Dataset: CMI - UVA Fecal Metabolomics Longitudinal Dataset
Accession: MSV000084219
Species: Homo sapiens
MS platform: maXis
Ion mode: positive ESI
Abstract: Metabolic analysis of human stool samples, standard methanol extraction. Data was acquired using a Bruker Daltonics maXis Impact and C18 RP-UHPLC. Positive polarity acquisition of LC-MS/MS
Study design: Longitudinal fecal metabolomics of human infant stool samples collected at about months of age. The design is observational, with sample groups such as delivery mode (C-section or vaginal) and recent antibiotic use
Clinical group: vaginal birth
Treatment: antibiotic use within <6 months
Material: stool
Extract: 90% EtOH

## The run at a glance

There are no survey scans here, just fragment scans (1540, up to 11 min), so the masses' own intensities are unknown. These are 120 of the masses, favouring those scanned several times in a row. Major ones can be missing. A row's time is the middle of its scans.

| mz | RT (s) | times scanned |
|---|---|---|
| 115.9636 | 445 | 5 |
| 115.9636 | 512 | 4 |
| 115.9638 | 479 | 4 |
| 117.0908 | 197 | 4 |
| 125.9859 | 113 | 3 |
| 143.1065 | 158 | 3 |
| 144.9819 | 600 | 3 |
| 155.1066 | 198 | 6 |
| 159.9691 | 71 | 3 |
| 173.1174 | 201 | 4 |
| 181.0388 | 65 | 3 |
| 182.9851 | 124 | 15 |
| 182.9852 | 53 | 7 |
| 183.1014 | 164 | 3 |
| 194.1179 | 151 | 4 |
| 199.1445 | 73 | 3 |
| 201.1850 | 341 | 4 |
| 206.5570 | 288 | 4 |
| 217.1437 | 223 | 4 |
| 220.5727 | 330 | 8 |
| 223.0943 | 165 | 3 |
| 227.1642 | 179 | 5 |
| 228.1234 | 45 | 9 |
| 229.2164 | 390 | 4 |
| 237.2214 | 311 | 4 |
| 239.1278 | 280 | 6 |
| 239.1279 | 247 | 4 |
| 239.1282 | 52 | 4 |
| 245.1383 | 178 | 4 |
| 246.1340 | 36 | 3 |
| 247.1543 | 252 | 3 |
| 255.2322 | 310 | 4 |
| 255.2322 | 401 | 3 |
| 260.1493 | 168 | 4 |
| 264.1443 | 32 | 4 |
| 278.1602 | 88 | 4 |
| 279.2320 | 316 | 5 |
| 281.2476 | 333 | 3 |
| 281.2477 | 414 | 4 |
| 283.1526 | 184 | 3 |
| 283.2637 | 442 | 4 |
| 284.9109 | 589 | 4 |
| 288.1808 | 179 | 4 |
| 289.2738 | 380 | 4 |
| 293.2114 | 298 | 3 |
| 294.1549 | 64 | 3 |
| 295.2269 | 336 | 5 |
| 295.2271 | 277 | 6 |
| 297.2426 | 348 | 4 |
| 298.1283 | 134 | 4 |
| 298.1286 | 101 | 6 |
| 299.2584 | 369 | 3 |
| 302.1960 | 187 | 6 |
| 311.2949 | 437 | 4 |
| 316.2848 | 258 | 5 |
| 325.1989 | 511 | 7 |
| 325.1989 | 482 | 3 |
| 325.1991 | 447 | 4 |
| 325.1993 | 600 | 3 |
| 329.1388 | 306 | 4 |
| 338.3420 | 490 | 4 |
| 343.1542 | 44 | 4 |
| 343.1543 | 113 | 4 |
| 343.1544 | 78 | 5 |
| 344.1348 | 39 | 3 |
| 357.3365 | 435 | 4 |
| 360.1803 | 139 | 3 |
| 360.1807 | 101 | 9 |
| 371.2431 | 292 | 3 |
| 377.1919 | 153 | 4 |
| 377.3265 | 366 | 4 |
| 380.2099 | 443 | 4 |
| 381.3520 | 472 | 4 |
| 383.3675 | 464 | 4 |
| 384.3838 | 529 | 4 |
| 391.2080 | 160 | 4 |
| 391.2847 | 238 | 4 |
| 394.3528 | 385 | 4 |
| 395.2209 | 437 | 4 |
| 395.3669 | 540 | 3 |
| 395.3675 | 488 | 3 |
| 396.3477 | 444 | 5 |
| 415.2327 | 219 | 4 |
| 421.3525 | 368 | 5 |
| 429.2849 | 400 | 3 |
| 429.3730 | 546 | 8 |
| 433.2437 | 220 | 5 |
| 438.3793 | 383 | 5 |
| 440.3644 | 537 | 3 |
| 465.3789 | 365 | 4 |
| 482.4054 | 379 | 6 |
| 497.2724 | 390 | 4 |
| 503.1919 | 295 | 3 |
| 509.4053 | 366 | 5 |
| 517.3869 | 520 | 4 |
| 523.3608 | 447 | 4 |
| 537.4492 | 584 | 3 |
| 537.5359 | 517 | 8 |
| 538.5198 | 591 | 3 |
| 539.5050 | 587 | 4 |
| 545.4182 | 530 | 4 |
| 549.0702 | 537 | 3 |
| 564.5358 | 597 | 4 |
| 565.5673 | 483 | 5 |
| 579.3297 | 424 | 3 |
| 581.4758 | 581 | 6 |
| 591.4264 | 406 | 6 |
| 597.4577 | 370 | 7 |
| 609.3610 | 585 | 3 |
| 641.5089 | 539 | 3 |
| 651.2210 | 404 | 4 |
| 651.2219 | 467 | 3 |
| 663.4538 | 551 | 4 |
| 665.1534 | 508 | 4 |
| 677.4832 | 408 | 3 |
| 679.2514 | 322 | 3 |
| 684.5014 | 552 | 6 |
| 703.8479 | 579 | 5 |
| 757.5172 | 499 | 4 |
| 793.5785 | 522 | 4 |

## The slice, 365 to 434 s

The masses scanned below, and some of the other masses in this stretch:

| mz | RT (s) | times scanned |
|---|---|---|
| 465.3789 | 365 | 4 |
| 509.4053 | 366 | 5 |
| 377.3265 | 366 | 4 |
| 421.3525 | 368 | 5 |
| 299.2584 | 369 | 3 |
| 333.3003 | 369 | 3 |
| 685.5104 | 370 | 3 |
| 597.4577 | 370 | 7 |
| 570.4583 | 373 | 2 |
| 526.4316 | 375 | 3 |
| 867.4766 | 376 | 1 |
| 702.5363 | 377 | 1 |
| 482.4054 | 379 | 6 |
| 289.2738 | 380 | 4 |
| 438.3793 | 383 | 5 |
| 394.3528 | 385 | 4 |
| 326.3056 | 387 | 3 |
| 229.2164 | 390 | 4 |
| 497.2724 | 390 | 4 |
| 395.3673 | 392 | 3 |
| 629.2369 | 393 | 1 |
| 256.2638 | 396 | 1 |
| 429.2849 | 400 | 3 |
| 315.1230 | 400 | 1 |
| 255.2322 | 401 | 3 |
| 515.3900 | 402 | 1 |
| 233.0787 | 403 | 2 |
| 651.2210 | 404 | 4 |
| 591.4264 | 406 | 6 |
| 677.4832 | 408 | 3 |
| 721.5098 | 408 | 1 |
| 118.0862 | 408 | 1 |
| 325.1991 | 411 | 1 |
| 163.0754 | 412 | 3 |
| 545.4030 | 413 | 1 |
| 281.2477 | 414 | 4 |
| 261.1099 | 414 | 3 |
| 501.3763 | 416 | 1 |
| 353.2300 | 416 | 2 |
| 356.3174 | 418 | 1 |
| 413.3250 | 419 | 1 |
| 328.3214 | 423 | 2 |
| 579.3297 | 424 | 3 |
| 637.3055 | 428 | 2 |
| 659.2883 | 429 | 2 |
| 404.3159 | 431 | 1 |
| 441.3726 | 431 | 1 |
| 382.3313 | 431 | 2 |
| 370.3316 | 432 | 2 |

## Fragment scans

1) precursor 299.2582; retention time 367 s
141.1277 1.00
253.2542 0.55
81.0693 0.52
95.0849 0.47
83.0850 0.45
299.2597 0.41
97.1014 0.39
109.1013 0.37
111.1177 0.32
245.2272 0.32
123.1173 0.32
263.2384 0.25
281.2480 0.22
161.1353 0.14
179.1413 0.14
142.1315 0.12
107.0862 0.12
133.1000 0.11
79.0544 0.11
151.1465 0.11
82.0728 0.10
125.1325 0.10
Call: C18H35O3+; most likely C18H34O3 as [M+H]+. No structure assigned.
Annotated peaks: 79.0544 C6H7+; 81.0693 C6H9+; 83.0850 C6H11+; 95.0849 C7H11+; 97.1014 C7H13+; 107.0862 C8H11+; 109.1013 C8H13+; 123.1173 C9H15+; 125.1325 C9H17+; 133.1000 C10H13+; 141.1277 C9H17O+; 299.2597 precursor
Structure candidates for C18H34O3 [M+H]+, most likely first: 10-Oxooctadecanoic acid, CCCCCCCCC(=O)CCCCCCCCC(=O)O (0.26); FA 18:1+1O, CCCCCCCCC1OC1CCCCCCCC(=O)O (0.05); none of these (0.69)

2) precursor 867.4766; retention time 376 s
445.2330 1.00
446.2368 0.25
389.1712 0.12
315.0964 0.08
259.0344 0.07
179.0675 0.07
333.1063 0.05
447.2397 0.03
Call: Tentative composition C40H78NaO14P2+.
Annotated peaks: 179.0675 C8H12NaO3+; 259.0344 C8H13NaO6P+; 315.0964 C12H21NaO6P+; 333.1063 C12H23NaO7P+

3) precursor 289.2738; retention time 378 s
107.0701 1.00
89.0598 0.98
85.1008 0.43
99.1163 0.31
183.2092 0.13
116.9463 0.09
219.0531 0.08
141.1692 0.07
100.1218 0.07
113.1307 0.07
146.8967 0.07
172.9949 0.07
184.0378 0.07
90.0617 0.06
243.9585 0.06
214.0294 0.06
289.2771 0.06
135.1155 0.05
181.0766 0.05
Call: Tentative composition C17H37O3+. A better scan would help confirm this.
Annotated peaks: 85.1008 C6H13+; 99.1163 C7H15+; 107.0701 C4H11O3+
Structure candidates for C17H36O3 [M+H]+, most likely first: 2-(2-tridecoxyethoxy)ethanol, CCCCCCCCCCCCCOCCOCCO (0.04); 2-[2-(11-methyldodecoxy)ethoxy]ethanol, CC(C)CCCCCCCCCCOCCOCCO (0.03); 2-(2-tridecan-5-yloxyethoxy)ethanol, CCCCCCCCC(CCCC)OCCOCCO (0.03); none of these (0.90)

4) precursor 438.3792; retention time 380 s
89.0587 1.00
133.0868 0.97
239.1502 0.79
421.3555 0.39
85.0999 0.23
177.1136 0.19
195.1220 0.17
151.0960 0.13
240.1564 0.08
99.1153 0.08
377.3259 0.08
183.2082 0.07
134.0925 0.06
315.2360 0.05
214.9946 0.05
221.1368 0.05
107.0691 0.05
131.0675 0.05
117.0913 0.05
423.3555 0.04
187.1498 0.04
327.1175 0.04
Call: Tentative composition C23H52NO6+. A better scan would help confirm this.

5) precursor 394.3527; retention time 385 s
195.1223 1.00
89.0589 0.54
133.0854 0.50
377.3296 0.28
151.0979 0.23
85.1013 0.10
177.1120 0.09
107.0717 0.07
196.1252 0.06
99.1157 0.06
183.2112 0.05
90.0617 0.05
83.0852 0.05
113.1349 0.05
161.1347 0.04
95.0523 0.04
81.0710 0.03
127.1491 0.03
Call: C21H48NO5+; most likely C21H44O5 as [M+NH4]+. No structure assigned. Class: Organooxygen compounds.
Annotated peaks: 83.0852 C6H11+; 85.1013 C6H13+; 99.1157 C7H15+; 183.2112 C13H27+; 195.1223 C8H19O5+

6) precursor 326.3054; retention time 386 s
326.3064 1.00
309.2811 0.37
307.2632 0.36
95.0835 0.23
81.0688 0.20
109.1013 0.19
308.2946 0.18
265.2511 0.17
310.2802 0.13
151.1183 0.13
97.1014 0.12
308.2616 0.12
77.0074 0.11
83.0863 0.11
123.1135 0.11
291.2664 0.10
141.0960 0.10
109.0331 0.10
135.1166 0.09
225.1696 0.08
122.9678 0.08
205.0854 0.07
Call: C20H40NO2+; most likely C20H39NO2 as [M+H]+. No structure assigned.

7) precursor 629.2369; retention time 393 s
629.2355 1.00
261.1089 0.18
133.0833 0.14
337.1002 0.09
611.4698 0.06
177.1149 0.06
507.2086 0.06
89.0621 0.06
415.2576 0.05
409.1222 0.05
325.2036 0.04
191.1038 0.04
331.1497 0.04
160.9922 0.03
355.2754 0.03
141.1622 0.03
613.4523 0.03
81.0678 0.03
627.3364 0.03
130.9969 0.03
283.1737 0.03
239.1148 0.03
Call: Tentative composition C36H37O10+. Another ion of the same compound would help confirm this.

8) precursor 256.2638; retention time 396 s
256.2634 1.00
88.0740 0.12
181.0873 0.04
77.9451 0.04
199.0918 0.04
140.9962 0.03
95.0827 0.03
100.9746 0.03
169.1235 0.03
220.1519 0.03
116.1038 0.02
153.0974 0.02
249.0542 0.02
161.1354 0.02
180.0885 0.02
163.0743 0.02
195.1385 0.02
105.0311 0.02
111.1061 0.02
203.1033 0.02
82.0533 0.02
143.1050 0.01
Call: Composition C16H34NO+; not identified further. A better scan would help confirm this.

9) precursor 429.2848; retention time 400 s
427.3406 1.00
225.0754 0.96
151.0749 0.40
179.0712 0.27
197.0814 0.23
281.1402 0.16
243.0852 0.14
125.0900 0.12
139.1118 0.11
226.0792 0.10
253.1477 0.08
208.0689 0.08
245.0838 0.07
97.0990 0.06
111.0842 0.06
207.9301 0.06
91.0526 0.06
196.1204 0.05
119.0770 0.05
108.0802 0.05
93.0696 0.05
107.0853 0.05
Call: Tentative composition C23H41O7+.
Annotated peaks: 93.0696 C7H9+; 107.0853 C8H11+; 139.1118 C9H15O+; 151.0749 C9H11O2+; 197.0814 C10H13O4+; 225.0754 C11H13O5+; 243.0852 C11H15O6+

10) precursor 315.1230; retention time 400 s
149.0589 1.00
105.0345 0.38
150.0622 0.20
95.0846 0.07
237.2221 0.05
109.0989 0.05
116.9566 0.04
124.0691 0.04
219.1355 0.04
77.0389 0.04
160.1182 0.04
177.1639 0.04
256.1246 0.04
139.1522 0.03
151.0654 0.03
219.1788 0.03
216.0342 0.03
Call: Tentatively Diethylene glycol dibenzoate, O=C(OCCOCCOC(=O)c1ccccc1)c1ccccc1 (C18H18O5, [M+H]+). A better scan would help confirm this.
Annotated peaks: 95.0846 C7H11+; 149.0589 C9H9O2+
Structure candidates for C18H18O5 [M+H]+, most likely first: Diethylene glycol dibenzoate, O=C(OCCOCCOC(=O)c1ccccc1)c1ccccc1 (0.56); none of these (0.44)

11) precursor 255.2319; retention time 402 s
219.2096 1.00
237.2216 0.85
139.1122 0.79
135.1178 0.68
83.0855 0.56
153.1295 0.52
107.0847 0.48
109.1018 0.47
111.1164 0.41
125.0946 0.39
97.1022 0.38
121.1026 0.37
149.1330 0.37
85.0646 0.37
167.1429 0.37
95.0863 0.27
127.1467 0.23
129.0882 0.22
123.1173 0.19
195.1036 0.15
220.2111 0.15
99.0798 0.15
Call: Composition C16H31O2+; not identified further.
Annotated peaks: 83.0855 C6H11+; 85.0646 C5H9O+; 95.0863 C7H11+; 99.0798 C6H11O+; 107.0847 C8H11+; 109.1018 C8H13+; 111.1164 C8H15+; 123.1173 C9H15+; 139.1122 C9H15O+; 167.1429 C11H19O+; 219.2096 C16H27+; 237.2216 C16H29O+

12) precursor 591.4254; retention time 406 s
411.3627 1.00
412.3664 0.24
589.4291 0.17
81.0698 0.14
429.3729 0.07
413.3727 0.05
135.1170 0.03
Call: C35H59O7+; most likely C35H58O7 as [M+H]+. No structure assigned.

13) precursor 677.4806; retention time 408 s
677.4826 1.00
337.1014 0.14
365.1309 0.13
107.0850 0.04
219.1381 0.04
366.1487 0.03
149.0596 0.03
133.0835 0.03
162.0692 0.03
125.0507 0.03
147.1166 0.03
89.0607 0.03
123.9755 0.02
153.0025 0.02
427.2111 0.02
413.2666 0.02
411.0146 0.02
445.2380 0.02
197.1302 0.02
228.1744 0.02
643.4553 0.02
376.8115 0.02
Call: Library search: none. No confident formula. Low-mass fragments fit 147.1166 C11H15+, 107.0850 C8H11+.

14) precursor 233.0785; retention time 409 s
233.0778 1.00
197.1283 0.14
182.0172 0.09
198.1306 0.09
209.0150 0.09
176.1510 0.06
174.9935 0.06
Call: Tentative composition C11H14NaO4+. Another ion of the same compound would help confirm this.

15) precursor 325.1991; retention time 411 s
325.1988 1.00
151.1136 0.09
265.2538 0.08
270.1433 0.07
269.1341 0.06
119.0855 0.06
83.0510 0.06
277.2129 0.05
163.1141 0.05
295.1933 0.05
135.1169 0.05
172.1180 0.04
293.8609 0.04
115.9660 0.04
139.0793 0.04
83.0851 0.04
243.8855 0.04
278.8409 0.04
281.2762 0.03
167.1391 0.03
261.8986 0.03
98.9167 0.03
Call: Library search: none. No confident formula. Low-mass fragments fit 135.1169 C10H15+, 119.0855 C9H11+, 83.0851 C6H11+.

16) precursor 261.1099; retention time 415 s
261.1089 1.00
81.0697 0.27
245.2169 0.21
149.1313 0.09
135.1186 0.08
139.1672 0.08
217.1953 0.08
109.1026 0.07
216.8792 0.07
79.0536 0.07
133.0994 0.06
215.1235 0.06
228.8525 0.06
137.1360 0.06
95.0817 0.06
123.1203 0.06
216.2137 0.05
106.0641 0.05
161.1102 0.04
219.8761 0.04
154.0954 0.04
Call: Tentative composition C13H18NaO4+. A better scan would help confirm this.

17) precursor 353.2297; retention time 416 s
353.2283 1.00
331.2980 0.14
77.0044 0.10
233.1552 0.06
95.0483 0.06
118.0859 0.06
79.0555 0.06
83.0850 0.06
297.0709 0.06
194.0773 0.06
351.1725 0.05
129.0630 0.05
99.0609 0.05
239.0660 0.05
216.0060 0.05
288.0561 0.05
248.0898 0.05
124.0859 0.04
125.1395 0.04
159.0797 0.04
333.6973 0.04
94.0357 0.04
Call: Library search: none. No confident formula. Low-mass fragments fit 118.0859 C5H12NO2+, 83.0850 C6H11+.

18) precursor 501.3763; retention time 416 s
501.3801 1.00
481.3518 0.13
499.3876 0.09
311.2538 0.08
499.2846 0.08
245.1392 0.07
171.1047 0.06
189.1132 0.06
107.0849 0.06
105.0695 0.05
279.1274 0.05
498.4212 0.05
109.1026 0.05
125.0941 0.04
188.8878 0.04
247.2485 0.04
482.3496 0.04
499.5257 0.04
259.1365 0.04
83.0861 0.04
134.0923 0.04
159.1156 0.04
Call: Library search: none. No confident formula. Low-mass fragments fit 107.0849 C8H11+, 105.0695 C8H9+.

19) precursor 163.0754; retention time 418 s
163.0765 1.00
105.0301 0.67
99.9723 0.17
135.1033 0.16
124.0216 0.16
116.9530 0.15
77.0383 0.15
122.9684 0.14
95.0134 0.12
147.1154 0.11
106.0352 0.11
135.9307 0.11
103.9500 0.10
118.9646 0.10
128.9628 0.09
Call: Tentative composition C10H11O2+. A better scan would help confirm this. Much of the strong signal is not assigned to this ion.

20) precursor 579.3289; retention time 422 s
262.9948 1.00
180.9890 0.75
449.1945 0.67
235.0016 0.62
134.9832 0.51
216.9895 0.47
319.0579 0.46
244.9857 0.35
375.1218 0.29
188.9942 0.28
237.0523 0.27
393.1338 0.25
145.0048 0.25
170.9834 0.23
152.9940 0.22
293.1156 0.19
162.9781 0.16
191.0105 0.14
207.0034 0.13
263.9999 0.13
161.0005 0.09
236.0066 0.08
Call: Tentative composition C28H52O10P+.
Annotated peaks: 134.9832 C3H4O4P+; 145.0048 C5H6O3P+; 152.9940 C3H6O5P+; 161.0005 C5H6O4P+; 162.9781 C4H4O5P+; 170.9834 C6H4O4P+; 180.9890 C4H6O6P+; 188.9942 C6H6O5P+; 191.0105 C6H8O5P+; 216.9895 C7H6O6P+; 237.0523 C8H14O6P+; 262.9948 C8H8O8P+

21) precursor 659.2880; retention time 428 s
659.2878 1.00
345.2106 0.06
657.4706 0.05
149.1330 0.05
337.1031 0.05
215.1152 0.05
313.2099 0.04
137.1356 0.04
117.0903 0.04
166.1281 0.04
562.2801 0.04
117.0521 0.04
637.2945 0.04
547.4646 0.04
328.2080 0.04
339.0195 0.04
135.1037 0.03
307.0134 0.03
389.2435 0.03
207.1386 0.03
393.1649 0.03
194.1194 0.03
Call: Tentative composition C33H50NaO8P2+. Another ion of the same compound would help confirm this.

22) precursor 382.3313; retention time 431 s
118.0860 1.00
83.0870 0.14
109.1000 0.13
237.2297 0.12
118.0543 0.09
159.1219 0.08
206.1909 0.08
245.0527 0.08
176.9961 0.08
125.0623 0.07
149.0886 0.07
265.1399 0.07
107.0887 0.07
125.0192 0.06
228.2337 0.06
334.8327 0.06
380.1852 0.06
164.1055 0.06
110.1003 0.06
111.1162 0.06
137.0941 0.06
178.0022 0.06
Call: C23H44NO3+; most likely C23H43NO3 as [M+H]+. No structure assigned. Class: Carboxylic acids and derivatives.
Annotated peaks: 109.1000 C8H13+; 111.1162 C8H15+; 118.0860 C5H12NO2+; 206.1909 C14H24N+

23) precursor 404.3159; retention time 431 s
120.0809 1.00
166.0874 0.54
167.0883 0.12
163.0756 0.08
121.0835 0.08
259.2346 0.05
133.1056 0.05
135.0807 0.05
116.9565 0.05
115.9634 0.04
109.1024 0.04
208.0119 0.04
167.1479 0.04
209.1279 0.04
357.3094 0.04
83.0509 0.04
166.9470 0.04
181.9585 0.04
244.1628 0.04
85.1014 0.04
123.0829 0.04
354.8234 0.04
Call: Likely Phe-C16:0, CCCCCCCCCCCCCCCC(=O)NC(Cc1ccccc1)C(=O)O or a close isomer (C25H41NO3, [M+H]+). Class: Carboxylic acids and derivatives.
Annotated peaks: 120.0809 C8H10N+; 135.0807 C9H11O+; 163.0756 C10H11O2+
Structure candidates for C25H41NO3 [M+H]+, most likely first: Phe-C16:0, CCCCCCCCCCCCCCCC(=O)NC(Cc1ccccc1)C(=O)O (0.34); none of these (0.66)

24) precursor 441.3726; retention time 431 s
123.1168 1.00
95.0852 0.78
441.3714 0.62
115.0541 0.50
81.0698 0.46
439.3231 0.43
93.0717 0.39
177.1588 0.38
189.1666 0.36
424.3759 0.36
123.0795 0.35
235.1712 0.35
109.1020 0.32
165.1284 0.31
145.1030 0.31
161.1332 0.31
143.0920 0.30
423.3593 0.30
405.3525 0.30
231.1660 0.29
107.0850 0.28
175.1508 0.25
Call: C30H49O2+; most likely C30H48O2 as [M+H]+. No structure assigned.

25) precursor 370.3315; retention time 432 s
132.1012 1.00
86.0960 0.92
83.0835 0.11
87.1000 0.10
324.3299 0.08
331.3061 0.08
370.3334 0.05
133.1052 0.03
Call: Composition C22H44NO3+; not identified further. A better scan would help confirm this.
Annotated peaks: 86.0960 C5H12N+; 132.1012 C6H14NO2+; 370.3334 precursor

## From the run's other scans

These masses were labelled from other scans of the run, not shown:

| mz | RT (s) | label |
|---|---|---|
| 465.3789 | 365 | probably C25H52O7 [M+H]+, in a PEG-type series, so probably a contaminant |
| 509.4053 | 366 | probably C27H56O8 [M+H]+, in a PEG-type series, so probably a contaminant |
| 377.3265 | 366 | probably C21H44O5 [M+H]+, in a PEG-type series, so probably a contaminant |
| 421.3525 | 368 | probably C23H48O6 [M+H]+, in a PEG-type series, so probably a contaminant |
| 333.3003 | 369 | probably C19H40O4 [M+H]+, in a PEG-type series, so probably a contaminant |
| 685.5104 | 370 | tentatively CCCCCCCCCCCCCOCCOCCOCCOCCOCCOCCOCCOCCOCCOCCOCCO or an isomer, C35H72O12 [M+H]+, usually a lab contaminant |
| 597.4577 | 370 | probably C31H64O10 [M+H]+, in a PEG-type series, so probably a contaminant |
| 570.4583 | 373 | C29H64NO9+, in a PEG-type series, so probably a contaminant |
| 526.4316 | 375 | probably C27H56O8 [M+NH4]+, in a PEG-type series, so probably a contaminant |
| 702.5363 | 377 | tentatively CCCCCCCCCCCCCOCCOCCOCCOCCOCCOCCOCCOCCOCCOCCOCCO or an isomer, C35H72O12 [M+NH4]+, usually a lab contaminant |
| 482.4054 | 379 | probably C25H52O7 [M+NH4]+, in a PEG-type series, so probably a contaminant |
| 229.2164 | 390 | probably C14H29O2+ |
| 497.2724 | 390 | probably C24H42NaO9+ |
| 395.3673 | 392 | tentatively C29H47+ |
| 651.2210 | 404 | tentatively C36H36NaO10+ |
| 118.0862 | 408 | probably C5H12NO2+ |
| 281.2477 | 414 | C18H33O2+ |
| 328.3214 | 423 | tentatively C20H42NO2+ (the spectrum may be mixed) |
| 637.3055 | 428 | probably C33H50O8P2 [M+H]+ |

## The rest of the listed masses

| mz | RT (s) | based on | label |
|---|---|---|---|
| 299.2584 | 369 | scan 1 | probably C18H34O3 [M+H]+ |
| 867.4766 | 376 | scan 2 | tentatively C40H78NaO14P2+ |
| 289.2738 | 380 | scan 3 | tentatively C17H37O3+, in a PEG-type series, so probably a contaminant |
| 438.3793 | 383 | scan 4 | tentatively C23H52NO6+, in a PEG-type series, so probably a contaminant |
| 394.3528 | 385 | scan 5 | probably C21H44O5 [M+NH4]+, in a PEG-type series, so probably a contaminant |
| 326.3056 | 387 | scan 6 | probably C20H39NO2 [M+H]+ |
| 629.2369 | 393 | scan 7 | tentatively C36H37O10+ |
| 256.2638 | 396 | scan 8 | probably C16H34NO+ |
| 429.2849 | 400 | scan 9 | tentatively C23H41O7+ |
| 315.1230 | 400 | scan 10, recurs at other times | tentatively Diethylene glycol dibenzoate, C18H18O5 [M+H]+, usually a lab contaminant (perhaps background, or a peak's tail) |
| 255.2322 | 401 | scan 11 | C16H31O2+ |
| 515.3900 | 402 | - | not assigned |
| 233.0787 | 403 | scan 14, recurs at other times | tentatively C11H14NaO4+ (perhaps background, or a peak's tail) |
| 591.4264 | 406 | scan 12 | probably C35H58O7 [M+H]+ |
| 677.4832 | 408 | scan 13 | not assigned |
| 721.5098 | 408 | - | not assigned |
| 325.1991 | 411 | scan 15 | not assigned |
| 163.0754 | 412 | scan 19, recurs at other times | tentatively C10H11O2+ (the spectrum may be mixed) (perhaps background, or a peak's tail) |
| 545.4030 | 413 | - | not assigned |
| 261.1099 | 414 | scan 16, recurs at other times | tentatively C13H18NaO4+ (perhaps background, or a peak's tail) |
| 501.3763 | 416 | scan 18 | not assigned |
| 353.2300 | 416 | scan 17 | not assigned |
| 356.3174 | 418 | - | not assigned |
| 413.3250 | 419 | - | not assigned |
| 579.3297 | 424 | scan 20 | tentatively C28H52O10P+ |
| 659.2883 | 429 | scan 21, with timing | probably [M+Na]+ of the molecule that gives 637.3055 (C33H50O8P2) |
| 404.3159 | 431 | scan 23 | likely Phe-C16:0 or an isomer, C25H41NO3 [M+H]+ |
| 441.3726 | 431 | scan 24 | probably C30H48O2 [M+H]+ |
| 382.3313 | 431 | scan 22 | probably C23H43NO3 [M+H]+ |
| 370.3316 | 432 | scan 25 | probably C22H44NO3+ |

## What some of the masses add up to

- At 428 s, 2 masses probably come from one molecule, C33H50O8P2: 637.3055 [M+H]+ and 659.2883 [M+Na]+.